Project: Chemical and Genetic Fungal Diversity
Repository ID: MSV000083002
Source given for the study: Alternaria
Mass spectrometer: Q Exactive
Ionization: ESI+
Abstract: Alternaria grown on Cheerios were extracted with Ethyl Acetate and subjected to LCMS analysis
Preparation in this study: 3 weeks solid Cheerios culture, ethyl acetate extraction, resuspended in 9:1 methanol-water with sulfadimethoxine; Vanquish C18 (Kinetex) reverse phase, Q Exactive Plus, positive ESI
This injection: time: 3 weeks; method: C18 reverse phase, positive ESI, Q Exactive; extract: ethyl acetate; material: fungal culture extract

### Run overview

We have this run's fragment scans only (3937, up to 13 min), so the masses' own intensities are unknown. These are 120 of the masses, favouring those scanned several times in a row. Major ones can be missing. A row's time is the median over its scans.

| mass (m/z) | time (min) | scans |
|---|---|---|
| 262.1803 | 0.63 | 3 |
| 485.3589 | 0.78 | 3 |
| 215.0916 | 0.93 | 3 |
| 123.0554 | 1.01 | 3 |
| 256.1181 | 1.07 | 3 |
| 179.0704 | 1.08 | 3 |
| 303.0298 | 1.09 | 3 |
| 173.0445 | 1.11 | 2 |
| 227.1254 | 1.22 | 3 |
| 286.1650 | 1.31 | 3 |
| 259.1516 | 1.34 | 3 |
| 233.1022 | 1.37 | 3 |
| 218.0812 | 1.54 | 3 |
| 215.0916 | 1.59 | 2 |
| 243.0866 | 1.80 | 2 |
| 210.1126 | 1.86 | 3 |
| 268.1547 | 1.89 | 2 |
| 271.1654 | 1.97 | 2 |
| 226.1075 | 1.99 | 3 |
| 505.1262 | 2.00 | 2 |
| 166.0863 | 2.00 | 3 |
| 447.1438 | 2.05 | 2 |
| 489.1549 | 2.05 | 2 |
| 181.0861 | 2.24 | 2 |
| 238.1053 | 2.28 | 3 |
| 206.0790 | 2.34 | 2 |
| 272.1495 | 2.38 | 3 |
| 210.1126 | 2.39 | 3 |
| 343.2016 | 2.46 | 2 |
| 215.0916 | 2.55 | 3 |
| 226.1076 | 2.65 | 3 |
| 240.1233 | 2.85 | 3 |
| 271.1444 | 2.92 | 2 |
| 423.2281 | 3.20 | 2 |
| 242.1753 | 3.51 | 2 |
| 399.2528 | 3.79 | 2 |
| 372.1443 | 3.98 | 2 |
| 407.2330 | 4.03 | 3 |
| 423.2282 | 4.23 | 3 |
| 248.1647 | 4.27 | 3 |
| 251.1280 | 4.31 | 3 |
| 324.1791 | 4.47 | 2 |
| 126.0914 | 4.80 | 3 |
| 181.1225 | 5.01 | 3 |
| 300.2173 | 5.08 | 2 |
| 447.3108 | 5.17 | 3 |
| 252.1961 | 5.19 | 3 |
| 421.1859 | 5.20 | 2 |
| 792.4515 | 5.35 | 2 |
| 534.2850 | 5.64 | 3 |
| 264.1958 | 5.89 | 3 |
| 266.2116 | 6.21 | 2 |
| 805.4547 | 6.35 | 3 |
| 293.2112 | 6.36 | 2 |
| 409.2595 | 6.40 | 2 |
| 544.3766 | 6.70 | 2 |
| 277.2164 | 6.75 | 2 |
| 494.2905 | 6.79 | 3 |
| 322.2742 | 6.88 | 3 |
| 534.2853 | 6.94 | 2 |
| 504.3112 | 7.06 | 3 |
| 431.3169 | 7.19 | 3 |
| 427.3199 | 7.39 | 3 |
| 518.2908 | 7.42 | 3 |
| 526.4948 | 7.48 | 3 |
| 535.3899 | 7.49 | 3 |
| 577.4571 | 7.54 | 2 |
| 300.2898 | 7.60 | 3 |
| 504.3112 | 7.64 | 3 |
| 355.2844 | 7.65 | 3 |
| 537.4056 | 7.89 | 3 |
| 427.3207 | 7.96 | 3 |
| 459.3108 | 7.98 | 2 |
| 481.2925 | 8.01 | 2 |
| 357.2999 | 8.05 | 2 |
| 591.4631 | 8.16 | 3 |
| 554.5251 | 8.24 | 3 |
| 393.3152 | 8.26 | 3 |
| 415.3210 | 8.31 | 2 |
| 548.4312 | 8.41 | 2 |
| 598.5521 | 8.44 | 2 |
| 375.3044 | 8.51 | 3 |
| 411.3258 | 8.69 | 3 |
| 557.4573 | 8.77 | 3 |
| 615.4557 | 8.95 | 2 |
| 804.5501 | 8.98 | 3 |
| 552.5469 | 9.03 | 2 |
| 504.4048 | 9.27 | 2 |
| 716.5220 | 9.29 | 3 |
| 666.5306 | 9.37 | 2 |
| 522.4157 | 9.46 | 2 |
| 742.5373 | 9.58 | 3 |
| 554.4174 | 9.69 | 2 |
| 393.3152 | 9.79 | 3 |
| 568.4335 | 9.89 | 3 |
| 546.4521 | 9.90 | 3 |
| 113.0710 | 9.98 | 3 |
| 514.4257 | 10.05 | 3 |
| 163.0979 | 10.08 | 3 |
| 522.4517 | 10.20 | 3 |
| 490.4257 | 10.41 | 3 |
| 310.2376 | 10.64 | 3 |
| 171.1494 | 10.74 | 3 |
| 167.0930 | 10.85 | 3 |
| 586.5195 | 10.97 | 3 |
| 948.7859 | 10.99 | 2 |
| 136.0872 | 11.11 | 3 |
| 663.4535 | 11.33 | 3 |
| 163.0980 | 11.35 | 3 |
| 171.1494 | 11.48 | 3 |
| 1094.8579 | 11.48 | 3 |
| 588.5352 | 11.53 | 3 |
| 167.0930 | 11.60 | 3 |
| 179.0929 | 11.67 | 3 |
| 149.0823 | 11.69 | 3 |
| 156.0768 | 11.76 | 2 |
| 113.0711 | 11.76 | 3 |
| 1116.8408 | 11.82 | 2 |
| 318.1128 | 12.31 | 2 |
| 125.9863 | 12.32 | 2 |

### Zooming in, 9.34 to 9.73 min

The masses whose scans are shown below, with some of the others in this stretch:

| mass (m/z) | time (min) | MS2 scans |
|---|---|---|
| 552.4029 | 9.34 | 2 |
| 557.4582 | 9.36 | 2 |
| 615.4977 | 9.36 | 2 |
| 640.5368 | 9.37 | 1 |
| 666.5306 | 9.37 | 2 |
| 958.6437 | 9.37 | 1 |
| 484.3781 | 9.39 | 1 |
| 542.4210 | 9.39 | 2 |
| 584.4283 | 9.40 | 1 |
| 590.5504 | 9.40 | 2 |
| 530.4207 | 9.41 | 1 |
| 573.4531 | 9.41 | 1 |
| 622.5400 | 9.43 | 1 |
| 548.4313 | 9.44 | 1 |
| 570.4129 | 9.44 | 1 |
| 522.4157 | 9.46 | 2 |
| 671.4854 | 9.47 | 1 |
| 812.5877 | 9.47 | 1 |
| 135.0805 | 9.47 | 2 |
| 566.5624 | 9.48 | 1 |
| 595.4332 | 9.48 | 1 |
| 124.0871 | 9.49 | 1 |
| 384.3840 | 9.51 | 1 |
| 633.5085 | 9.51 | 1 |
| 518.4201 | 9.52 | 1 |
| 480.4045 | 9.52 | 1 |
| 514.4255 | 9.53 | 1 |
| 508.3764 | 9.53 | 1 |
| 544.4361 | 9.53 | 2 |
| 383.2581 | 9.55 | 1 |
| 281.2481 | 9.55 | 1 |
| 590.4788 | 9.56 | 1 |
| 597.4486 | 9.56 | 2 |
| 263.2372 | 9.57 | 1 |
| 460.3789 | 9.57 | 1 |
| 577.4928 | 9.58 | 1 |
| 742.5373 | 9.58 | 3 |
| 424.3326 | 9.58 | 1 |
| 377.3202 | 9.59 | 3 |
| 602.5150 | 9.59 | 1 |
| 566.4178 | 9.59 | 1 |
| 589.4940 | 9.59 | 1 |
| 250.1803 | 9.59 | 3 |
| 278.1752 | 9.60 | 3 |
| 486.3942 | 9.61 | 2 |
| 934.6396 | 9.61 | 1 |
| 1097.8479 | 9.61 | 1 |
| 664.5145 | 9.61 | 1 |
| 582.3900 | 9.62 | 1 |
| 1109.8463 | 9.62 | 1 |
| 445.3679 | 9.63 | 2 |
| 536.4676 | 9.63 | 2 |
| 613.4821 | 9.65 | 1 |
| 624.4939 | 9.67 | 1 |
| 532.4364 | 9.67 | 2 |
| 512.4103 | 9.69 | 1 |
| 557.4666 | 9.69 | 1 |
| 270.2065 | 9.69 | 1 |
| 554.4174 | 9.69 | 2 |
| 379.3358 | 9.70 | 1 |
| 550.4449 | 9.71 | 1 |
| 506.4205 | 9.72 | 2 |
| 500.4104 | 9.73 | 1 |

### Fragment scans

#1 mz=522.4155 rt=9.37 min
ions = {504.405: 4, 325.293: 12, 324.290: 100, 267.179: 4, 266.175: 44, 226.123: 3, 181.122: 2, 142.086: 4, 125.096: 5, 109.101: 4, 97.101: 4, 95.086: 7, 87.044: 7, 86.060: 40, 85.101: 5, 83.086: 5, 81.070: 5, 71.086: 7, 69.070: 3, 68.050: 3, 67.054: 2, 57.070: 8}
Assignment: Ion formula C31H56NO5+; adduct and structure open.
Peak assignments: 57.070 C4H9+ | 71.086 C5H11+ | 81.070 C6H9+ | 83.086 C6H11+ | 85.101 C6H13+ | 86.060 C4H8NO+ | 87.044 C4H7O2+ | 95.086 C7H11+ | 97.101 C7H13+ | 109.101 C8H13+ | 125.096 C8H13O+ | 266.175 C15H24NO3+ | 324.290 C20H38NO2+ (loss of C11H18O3) | 504.405 C31H54NO4+ (loss of H2O)

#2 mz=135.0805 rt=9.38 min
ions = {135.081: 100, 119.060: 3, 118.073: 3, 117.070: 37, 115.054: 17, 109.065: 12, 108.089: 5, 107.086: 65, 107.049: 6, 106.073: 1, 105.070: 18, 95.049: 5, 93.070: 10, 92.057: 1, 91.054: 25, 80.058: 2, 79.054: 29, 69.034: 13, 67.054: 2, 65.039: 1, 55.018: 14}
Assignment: Ion formula C9H11O+; adduct and structure open.
Peak assignments: 55.018 C3H3O+ (loss of C6H8) | 69.034 C4H5O+ (loss of C5H6) | 79.054 C6H7+ (loss of C3H4O) | 91.054 C7H7+ (loss of C2H4O) | 93.070 C7H9+ (loss of C2H2O) | 95.049 C6H7O+ (loss of C3H4) | 105.070 C8H9+ (loss of CH2O) | 107.049 C7H7O+ (loss of C2H4) | 107.086 C8H11+ (loss of CO) | 109.065 C7H9O+ (loss of C2H2) | 117.070 C9H9+ (loss of H2O) | 135.081 C9H11O+ (precursor)

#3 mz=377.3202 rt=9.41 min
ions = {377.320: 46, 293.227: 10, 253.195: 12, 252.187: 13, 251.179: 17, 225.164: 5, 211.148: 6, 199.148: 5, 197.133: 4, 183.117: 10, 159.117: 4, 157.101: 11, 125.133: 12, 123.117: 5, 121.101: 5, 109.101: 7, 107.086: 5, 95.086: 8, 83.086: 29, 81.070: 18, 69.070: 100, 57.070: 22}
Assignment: Ion formula C28H41+; adduct and structure open.
Peak assignments: 57.070 C4H9+ | 69.070 C5H9+ | 81.070 C6H9+ | 83.086 C6H11+ | 95.086 C7H11+ | 107.086 C8H11+ | 109.101 C8H13+ | 121.101 C9H13+ | 123.117 C9H15+ | 125.133 C9H17+ | 157.101 C12H13+ | 159.117 C12H15+ | 183.117 C14H15+ (loss of C14H26) | 197.133 C15H17+ (loss of C13H24) | 199.148 C15H19+ (loss of C13H22) | 211.148 C16H19+ (loss of C12H22) | 225.164 C17H21+ (loss of C11H20) | 251.179 C19H23+ (loss of C9H18) | 252.187 C19H24+• | 253.195 C19H25+ (loss of C9H16) | 293.227 C22H29+ (loss of C6H12) | 377.320 C28H41+ (precursor)

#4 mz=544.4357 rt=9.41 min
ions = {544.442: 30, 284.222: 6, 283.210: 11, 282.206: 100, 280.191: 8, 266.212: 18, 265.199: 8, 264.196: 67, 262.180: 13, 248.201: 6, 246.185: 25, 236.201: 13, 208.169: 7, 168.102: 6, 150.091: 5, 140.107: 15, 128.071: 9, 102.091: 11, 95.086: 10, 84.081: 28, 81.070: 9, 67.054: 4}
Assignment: Best ion formula, uncertain: C34H58NO4+. Another ion of the same compound would help confirm this.
Peak assignments: 67.054 C5H7+ | 81.070 C6H9+ | 84.081 C5H10N+ | 95.086 C7H11+ | 102.091 C5H12NO+ | 128.071 C6H10NO2+ | 140.107 C8H14NO+ | 150.091 C9H12NO+ | 168.102 C9H14NO2+ | 208.169 C13H22NO+ | 236.201 C15H26NO+ | 246.185 C16H24NO+ | 248.201 C16H26NO+ | 262.180 C16H24NO2+ | 264.196 C16H26NO2+ | 266.212 C16H28NO2+ | 280.191 C16H26NO3+ | 282.206 C16H28NO3+ | 284.222 C16H30NO3+ | 544.442 C34H58NO4+ (precursor)

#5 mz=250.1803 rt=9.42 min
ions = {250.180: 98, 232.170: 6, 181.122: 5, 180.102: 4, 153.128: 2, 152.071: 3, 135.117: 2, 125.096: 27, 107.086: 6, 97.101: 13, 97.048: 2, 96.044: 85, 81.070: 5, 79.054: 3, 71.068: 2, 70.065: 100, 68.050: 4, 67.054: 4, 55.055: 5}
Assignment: Ion formula C15H24NO2+; adduct and structure open. Likely class: Organooxygen compounds.
Peak assignments: 55.055 C4H7+ (loss of C11H17NO2) | 67.054 C5H7+ (loss of C10H17NO2) | 70.065 C4H8N+ (loss of C11H16O2) | 81.070 C6H9+ (loss of C9H15NO2) | 96.044 C5H6NO+ (loss of C10H18O) | 97.101 C7H13+ (loss of C8H11NO2) | 107.086 C8H11+ (loss of C7H13NO2) | 125.096 C8H13O+ (loss of C7H11NO) | 180.102 C10H14NO2+ (loss of C5H10) | 181.122 C11H17O2+ (loss of C4H7N) | 232.170 C15H22NO+ (loss of H2O) | 250.180 C15H24NO2+ (precursor)

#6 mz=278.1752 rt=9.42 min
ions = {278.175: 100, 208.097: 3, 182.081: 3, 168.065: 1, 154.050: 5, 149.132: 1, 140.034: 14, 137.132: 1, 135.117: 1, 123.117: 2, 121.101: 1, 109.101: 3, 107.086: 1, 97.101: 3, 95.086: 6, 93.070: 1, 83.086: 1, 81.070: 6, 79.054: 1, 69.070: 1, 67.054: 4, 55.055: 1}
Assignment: C16H24NO3+; most likely C16H23NO3 as [M+H]+. No structure assigned.
Peak assignments: 55.055 C4H7+ | 67.054 C5H7+ | 69.070 C5H9+ | 79.054 C6H7+ (loss of C10H17NO3) | 81.070 C6H9+ (loss of C10H15NO3) | 83.086 C6H11+ (loss of C10H13NO3) | 93.070 C7H9+ (loss of C9H15NO3) | 95.086 C7H11+ (loss of C9H13NO3) | 97.101 C7H13+ (loss of C9H11NO3) | 107.086 C8H11+ (loss of C8H13NO3) | 109.101 C8H13+ (loss of C8H11NO3) | 121.101 C9H13+ (loss of C7H11NO3) | 123.117 C9H15+ (loss of C7H9NO3) | 135.117 C10H15+ (loss of C6H9NO3) | 137.132 C10H17+ (loss of C6H7NO3) | 140.034 C6H6NO3+ (loss of C10H18) | 149.132 C11H17+ (loss of C5H7NO3) | 154.050 C7H8NO3+ (loss of C9H16) | 168.065 C8H10NO3+ (loss of C8H14) | 182.081 C9H12NO3+ (loss of C7H12) | 208.097 C11H14NO3+ (loss of C5H10) | 278.175 C16H24NO3+ (precursor)
Chance of each structure for C16H23NO3 [M+H]+: Cordypyridone B, C=CC1(C)CC(C)CC(C)C1c1c(O)ccn(O)c1=O (33%) | CC1CC(C)C2c3c(ccn(O)c3=O)OC(C)C2(C)C1 (16%) | C=CCC1CC(C)CC(C)C1c1c(O)ccn(O)c1=O (12%) | Hypocrellutin A, CC1CC(C)C2c3c(ccn(O)c3=O)OC(C)(C1)C2C (10%) | something else (29%)

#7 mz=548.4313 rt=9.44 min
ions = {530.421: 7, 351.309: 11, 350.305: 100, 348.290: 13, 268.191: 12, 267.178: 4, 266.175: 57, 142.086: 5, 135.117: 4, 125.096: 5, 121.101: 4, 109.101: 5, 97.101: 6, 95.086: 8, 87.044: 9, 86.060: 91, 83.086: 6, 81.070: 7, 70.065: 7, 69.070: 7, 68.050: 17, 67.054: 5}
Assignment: Ion formula C33H58NO5+; adduct and structure open.
Peak assignments: 67.054 C5H7+ | 68.050 C4H6N+ | 69.070 C5H9+ | 70.065 C4H8N+ | 81.070 C6H9+ | 83.086 C6H11+ | 86.060 C4H8NO+ | 87.044 C4H7O2+ | 95.086 C7H11+ | 97.101 C7H13+ | 109.101 C8H13+ | 121.101 C9H13+ | 125.096 C8H13O+ | 142.086 C7H12NO2+ | 266.175 C15H24NO3+ | 268.191 C15H26NO3+ | 348.290 C22H38NO2+ | 350.305 C22H40NO2+ (loss of C11H18O3) | 530.421 C33H56NO4+ (loss of H2O)

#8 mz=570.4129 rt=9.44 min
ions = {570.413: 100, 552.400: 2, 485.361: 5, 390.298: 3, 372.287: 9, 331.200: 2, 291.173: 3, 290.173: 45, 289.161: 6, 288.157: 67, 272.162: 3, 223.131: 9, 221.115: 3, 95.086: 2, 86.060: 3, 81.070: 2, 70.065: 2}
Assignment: Ion formula C33H57NNaO5+; adduct and structure open. Another ion of the same compound would help confirm this.
Peak assignments: 221.115 C11H18NaO3+ | 223.131 C11H20NaO3+ | 272.162 C15H23NNaO2+ | 288.157 C15H23NNaO3+ | 290.173 C15H25NNaO3+ | 372.287 C22H39NNaO2+ (loss of C11H18O3) | 390.298 C22H41NNaO3+ (loss of C11H16O2) | 485.361 C29H50NaO4+ (loss of C4H7NO) | 570.413 C33H57NNaO5+ (precursor)

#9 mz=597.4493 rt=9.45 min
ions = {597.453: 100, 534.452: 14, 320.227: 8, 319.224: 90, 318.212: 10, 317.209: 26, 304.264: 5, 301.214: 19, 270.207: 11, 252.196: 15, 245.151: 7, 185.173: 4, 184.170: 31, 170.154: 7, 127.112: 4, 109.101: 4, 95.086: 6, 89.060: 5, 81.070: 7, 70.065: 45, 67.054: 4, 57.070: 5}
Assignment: Small ions: 170.154 C10H20NO+, 95.086 C7H11+, 89.060 C4H9O2+, 81.070 C6H9+, 70.065 C4H8N+, 57.070 C4H9+. Often a marker: 70.065 (proline immonium); isomers are possible. No confident formula. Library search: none.

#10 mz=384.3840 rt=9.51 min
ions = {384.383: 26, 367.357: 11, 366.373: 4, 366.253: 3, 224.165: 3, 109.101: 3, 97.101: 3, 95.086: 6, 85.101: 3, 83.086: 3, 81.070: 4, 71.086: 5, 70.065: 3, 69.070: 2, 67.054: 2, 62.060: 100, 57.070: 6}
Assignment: Lipid: NAE 22:0 (C24H49NO2, [M+H]+).
Peak assignments: 57.070 C4H9+ | 62.060 C2H8NO+ | 71.086 C5H11+ | 81.070 C6H9+ | 95.086 C7H11+ | 366.373 C24H48NO+ (loss of H2O) | 367.357 C24H47O2+ (loss of NH3) | 384.383 C24H50NO2+ (precursor)

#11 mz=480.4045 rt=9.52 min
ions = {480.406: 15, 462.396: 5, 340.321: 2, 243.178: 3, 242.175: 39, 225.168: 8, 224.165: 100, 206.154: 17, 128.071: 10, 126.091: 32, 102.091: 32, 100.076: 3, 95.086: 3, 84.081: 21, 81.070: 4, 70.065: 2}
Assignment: Ion formula C29H54NO4+; adduct and structure open.
Peak assignments: 84.081 C5H10N+ | 102.091 C5H12NO+ | 126.091 C7H12NO+ | 128.071 C6H10NO2+ | 206.154 C13H20NO+ | 224.165 C13H22NO2+ | 242.175 C13H24NO3+ | 462.396 C29H52NO3+ (loss of H2O) | 480.406 C29H54NO4+ (precursor)

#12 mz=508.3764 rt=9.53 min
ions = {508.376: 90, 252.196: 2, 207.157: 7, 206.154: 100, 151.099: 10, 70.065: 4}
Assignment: Ranked ion formulas (unconfirmed): C26H55NO6P+, score 0.79. If right, neutral C26H54NO6P, [M+H]+. Assuming C26H55NO6P+: fragments: 206.154 C13H20NO+, 70.065 C4H8N+. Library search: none.

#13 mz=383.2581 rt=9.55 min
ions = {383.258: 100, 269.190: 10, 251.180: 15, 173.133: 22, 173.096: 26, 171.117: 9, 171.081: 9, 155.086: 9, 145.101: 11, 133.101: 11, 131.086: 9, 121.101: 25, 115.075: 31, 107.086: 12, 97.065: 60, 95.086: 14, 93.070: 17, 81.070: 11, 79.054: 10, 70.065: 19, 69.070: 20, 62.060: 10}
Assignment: Small ions: 173.133 C13H17+, 171.117 C13H15+, 155.086 C12H11+, 145.101 C11H13+, 133.101 C10H13+, 131.086 C10H11+, 121.101 C9H13+, 115.075 C6H11O2+, 107.086 C8H11+, 97.065 C6H9O+, 95.086 C7H11+, 93.070 C7H9+, 81.070 C6H9+, 79.054 C6H7+, 70.065 C4H8N+, 69.070 C5H9+, 62.060 C2H8NO+. Often a marker: 70.065 (proline immonium); isomers are possible. No confident formula. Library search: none.

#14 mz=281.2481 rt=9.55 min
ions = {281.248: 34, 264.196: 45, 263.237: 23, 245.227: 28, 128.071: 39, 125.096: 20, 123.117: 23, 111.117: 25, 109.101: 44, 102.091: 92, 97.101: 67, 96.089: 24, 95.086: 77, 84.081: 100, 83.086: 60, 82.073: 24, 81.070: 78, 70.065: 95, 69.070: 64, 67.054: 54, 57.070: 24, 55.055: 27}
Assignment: Losses from the precursor: H2O to 263.237, 2 H2O to 245.227. Small ions: 125.096 C8H13O+, 123.117 C9H15+, 111.117 C8H15+, 109.101 C8H13+, 97.101 C7H13+, 95.086 C7H11+, 83.086 C6H11+, 81.070 C6H9+, 70.065 C4H8N+, 69.070 C5H9+, 67.054 C5H7+, 57.070 C4H9+, 55.055 C4H7+. Often a marker: 70.065 (proline immonium); isomers are possible. No confident formula. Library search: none.

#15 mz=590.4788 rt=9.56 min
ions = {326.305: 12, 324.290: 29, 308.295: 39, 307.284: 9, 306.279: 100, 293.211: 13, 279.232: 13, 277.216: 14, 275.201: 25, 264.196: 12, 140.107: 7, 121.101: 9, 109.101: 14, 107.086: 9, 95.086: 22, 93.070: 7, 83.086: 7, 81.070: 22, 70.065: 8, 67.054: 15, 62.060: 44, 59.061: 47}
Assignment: Best ion formula, uncertain: C36H64NO5+. A better scan would help confirm this.
Peak assignments: 67.054 C5H7+ | 81.070 C6H9+ | 83.086 C6H11+ | 93.070 C7H9+ | 95.086 C7H11+ | 107.086 C8H11+ | 109.101 C8H13+ | 121.101 C9H13+ | 264.196 C16H26NO2+ | 275.201 C18H27O2+ | 277.216 C18H29O2+ | 279.232 C18H31O2+ | 293.211 C18H29O3+ | 306.279 C20H36NO+ | 308.295 C20H38NO+ | 324.290 C20H38NO2+ | 326.305 C20H40NO2+

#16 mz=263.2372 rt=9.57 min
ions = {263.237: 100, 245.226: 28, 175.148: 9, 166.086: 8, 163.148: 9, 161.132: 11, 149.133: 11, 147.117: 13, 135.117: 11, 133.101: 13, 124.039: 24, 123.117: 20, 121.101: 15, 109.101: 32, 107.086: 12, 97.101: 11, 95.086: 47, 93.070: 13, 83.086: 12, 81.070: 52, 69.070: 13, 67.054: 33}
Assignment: Losses from the precursor: H2O to 245.226. Small ions: 163.148 C12H19+, 161.132 C12H17+, 149.133 C11H17+, 147.117 C11H15+, 135.117 C10H15+, 133.101 C10H13+, 123.117 C9H15+, 121.101 C9H13+, 109.101 C8H13+, 107.086 C8H11+, 97.101 C7H13+, 95.086 C7H11+, 93.070 C7H9+, 83.086 C6H11+, 81.070 C6H9+, 69.070 C5H9+, 67.054 C5H7+. No confident formula. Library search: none.

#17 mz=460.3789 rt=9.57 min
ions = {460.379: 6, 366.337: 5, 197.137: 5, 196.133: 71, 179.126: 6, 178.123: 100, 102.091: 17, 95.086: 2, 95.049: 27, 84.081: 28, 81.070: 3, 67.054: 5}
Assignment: C29H50NO3+; most likely C29H49NO3 as [M+H]+. No structure assigned.
Peak assignments: 67.054 C5H7+ | 84.081 C5H10N+ | 95.049 C6H7O+ | 102.091 C5H12NO+ | 178.123 C11H16NO+ | 196.133 C11H18NO2+ | 366.337 C23H44NO2+ (loss of C6H6O) | 460.379 C29H50NO3+ (precursor)

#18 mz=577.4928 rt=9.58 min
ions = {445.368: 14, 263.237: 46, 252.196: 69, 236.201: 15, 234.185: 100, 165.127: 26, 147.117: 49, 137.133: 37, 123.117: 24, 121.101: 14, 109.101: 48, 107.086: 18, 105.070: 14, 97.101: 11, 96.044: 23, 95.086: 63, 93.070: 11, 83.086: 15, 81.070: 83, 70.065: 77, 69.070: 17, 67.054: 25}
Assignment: Small ions: 165.127 C11H17O+, 147.117 C11H15+, 137.133 C10H17+, 123.117 C9H15+, 121.101 C9H13+, 109.101 C8H13+, 107.086 C8H11+, 105.070 C8H9+, 97.101 C7H13+, 96.044 C5H6NO+, 95.086 C7H11+, 93.070 C7H9+, 83.086 C6H11+, 81.070 C6H9+, 70.065 C4H8N+, 69.070 C5H9+, 67.054 C5H7+. Often a marker: 70.065 (proline immonium); isomers are possible. Ranked ion formulas (unconfirmed): C35H65N2O4+, score 0.29. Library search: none.

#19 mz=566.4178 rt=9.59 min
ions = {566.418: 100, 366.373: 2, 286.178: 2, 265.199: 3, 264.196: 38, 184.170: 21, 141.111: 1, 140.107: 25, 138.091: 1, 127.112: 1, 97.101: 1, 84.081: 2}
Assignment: Ranked ion formulas (unconfirmed): C29H61NO7P+, score 0.74. If right, neutral C29H60NO7P, [M+H]+. Assuming C29H61NO7P+: peaks explained: 366.373 C24H48NO+, 286.178 C11H29NO5P+, 264.196 C16H26NO2+, 184.170 C11H22NO+, 140.107 C8H14NO+, 84.081 C5H10N+. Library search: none.

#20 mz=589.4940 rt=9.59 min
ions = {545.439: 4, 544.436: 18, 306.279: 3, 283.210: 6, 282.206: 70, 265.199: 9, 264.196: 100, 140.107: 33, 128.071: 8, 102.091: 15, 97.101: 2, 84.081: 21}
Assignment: Losses from the precursor: C2H7N to 544.436. Ranked ion formulas (unconfirmed): C36H65N2O4+, score 0.76. Assuming C36H65N2O4+: fragments: 544.436 C34H58NO4+, 282.206 C16H28NO3+, 264.196 C16H26NO2+, 140.107 C8H14NO+, 128.071 C6H10NO2+, 102.091 C5H12NO+, 84.081 C5H10N+. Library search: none.

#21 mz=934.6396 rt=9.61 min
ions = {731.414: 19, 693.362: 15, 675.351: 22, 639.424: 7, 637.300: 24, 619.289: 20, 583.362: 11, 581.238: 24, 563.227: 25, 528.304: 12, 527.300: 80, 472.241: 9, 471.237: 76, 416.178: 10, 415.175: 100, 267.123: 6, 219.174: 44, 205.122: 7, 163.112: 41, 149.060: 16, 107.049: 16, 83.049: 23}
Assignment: Likely CC(C)(C)c1cc(CCC(=O)OCC(CO)(COC(=O)CCc2cc(C(C)(C)C)c(O)c(C(C)(C)C)c2)COC(=O)CCc2cc(C(C)(C)C)c(O)c(C(C)(C)C)c2)cc(C(C)(C)C)c1O (C56H84O10, [M+NH4]+).
Peak assignments: 83.049 C5H7O+ | 107.049 C7H7O+ hydroxybenzyl | 149.060 C9H9O2+ | 163.112 C11H15O+ | 205.122 C13H17O2+ | 219.174 C15H23O+ | 267.123 C14H19O5+ | 415.175 C23H27O7+ | 471.237 C27H35O7+ | 527.300 C31H43O7+ | 581.238 C32H37O10+ | 583.362 C35H51O7+ | 637.300 C36H45O10+ | 639.424 C39H59O7+ | 693.362 C40H53O10+
Chance of each structure for C56H84O10 [M+NH4]+: CC(C)(C)c1cc(CCC(=O)OCC(CO)(COC(=O)CCc2cc(C(C)(C)C)c(O)c(C(C)(C)C)c2)COC(=O)CCc2cc(C(C)(C)C)c(O)c(C(C)(C)C)c2)cc(C(C)(C)C)c1O (75%) | something else (25%)

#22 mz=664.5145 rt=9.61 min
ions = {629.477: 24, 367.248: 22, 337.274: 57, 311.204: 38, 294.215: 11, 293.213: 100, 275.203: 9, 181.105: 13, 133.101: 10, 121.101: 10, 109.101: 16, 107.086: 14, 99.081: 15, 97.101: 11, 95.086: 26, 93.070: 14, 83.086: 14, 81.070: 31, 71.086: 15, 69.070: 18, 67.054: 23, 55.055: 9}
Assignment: Best ion formula, uncertain: C39H70NO7+. A better scan would help confirm this.
Peak assignments: 55.055 C4H7+ | 67.054 C5H7+ | 69.070 C5H9+ | 71.086 C5H11+ | 81.070 C6H9+ | 83.086 C6H11+ | 93.070 C7H9+ | 95.086 C7H11+ | 97.101 C7H13+ | 99.081 C6H11O+ | 107.086 C8H11+ | 109.101 C8H13+ | 121.101 C9H13+ | 133.101 C10H13+ | 293.213 C21H27N+• | 337.274 C21H37O3+ | 367.248 C21H35O5+ | 629.477 C39H65O6+ (loss of H2O + NH3)

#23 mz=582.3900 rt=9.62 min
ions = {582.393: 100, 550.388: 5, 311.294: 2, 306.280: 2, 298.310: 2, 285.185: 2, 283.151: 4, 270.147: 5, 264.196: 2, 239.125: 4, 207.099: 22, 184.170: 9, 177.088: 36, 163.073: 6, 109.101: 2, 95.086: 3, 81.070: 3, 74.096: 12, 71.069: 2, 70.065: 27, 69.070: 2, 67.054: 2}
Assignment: Small ions: 109.101 C8H13+, 95.086 C7H11+, 81.070 C6H9+, 74.096 C4H12N+, 70.065 C4H8N+, 69.070 C5H9+, 67.054 C5H7+. Often a marker: 70.065 (proline immonium); isomers are possible. No confident formula. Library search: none.

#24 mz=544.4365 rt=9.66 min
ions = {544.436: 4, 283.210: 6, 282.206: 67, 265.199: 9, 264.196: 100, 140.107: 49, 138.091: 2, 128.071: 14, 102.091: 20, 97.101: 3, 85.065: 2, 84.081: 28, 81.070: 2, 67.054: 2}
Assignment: Ranked ion formulas (unconfirmed): C34H58NO4+, score 0.84. Assuming C34H58NO4+: peaks explained: 282.206 C16H28NO3+, 264.196 C16H26NO2+. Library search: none.

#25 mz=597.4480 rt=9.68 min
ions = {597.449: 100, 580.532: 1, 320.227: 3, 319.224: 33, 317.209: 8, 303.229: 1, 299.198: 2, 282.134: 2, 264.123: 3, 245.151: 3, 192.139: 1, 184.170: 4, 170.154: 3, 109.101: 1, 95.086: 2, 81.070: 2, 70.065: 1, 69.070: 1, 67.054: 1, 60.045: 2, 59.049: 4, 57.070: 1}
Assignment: Best ion formula, uncertain: C36H62NaO5+.
Peak assignments: 59.049 C3H7O+ | 67.054 C5H7+ | 69.070 C5H9+ | 81.070 C6H9+ | 95.086 C7H11+ | 245.151 C14H22NaO2+ | 299.198 C18H28NaO2+ | 303.229 C18H32NaO2+ | 317.209 C18H30NaO3+ | 319.224 C18H32NaO3+ | 597.449 C36H62NaO5+ (precursor)

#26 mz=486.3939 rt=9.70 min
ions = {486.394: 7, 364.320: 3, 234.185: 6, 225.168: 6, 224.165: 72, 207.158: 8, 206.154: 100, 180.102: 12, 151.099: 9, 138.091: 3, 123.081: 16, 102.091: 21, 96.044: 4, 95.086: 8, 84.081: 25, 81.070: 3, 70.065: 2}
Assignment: Best ion formula, uncertain: C31H52NO3+. Another ion of the same compound would help confirm this.
Peak assignments: 84.081 C5H10N+ | 95.086 C7H11+ | 102.091 C5H12NO+ | 123.081 C8H11O+ | 180.102 C10H14NO2+ | 206.154 C13H20NO+ | 224.165 C13H22NO2+ | 234.185 C15H24NO+ | 486.394 C31H52NO3+ (precursor)

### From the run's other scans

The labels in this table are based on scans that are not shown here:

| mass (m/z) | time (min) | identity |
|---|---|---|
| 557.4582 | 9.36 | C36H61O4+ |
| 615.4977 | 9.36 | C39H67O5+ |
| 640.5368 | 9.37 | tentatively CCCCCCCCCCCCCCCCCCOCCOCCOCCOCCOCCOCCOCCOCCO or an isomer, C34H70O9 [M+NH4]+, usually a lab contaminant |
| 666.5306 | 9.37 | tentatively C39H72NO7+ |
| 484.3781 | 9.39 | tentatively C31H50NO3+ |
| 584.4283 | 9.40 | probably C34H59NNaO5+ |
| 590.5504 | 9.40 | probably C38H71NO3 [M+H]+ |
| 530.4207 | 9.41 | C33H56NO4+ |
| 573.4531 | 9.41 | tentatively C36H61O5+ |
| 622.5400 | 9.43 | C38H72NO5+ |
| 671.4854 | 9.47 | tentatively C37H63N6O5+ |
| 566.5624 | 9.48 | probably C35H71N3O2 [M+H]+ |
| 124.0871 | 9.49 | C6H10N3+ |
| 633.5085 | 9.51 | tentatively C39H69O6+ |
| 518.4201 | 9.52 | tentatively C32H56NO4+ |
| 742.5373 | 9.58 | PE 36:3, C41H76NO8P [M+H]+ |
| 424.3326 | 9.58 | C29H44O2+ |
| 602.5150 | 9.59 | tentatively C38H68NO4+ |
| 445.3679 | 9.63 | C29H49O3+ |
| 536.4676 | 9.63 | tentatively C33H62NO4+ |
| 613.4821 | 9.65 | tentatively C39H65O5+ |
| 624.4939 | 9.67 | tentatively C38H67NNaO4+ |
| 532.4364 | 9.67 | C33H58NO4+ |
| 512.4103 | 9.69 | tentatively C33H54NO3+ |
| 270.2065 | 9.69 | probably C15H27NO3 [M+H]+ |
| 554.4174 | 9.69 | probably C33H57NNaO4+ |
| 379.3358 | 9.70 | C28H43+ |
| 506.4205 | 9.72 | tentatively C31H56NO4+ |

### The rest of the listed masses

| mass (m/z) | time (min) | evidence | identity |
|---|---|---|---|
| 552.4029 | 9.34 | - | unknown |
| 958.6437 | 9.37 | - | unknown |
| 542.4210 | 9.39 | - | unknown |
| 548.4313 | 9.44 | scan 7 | C33H58NO5+ |
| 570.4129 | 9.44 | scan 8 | probably C33H57NNaO5+ |
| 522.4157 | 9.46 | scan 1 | C31H56NO5+ |
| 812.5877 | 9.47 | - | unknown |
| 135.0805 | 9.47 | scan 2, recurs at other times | C9H11O+ (perhaps background, or a peak's tail) |
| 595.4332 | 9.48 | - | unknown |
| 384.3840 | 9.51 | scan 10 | NAE 22:0, C24H49NO2 [M+H]+ |
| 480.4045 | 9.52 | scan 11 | C29H54NO4+ |
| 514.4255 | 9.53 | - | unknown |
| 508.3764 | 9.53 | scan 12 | unknown |
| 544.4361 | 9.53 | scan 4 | tentatively C34H58NO4+ |
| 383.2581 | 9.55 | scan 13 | unknown |
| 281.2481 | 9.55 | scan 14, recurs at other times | unknown (perhaps background, or a peak's tail) |
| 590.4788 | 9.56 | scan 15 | tentatively C36H64NO5+ |
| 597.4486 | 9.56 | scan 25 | tentatively C36H62NaO5+ |
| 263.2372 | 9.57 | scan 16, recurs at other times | unknown (perhaps background, or a peak's tail) |
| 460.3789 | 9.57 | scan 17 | probably C29H49NO3 [M+H]+ |
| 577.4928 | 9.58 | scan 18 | unknown |
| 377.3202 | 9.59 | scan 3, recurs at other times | C28H41+ (perhaps background, or a peak's tail) |
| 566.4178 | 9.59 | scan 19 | unknown |
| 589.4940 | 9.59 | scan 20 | unknown |
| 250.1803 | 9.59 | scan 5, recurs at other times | C15H24NO2+ (perhaps background, or a peak's tail) |
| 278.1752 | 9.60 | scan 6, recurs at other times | probably C16H23NO3 [M+H]+ (perhaps background, or a peak's tail) |
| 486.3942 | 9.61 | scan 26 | tentatively C31H52NO3+ |
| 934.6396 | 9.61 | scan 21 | likely CC(C)(C)c1cc(CCC(=O)OCC(CO)(COC(=O)CCc2cc(C(C)(C)C)c(O)c(C(C)(C)C)c2)COC(=O)CCc2cc(C(C)(C)C)c(O)c(C(C)(C)C)c2)cc(C(C)(C)C)c1O, C56H84O10 [M+NH4]+, usually a lab contaminant |
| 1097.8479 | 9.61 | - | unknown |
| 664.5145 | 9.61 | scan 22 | tentatively C39H70NO7+ |
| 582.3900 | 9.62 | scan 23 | unknown |
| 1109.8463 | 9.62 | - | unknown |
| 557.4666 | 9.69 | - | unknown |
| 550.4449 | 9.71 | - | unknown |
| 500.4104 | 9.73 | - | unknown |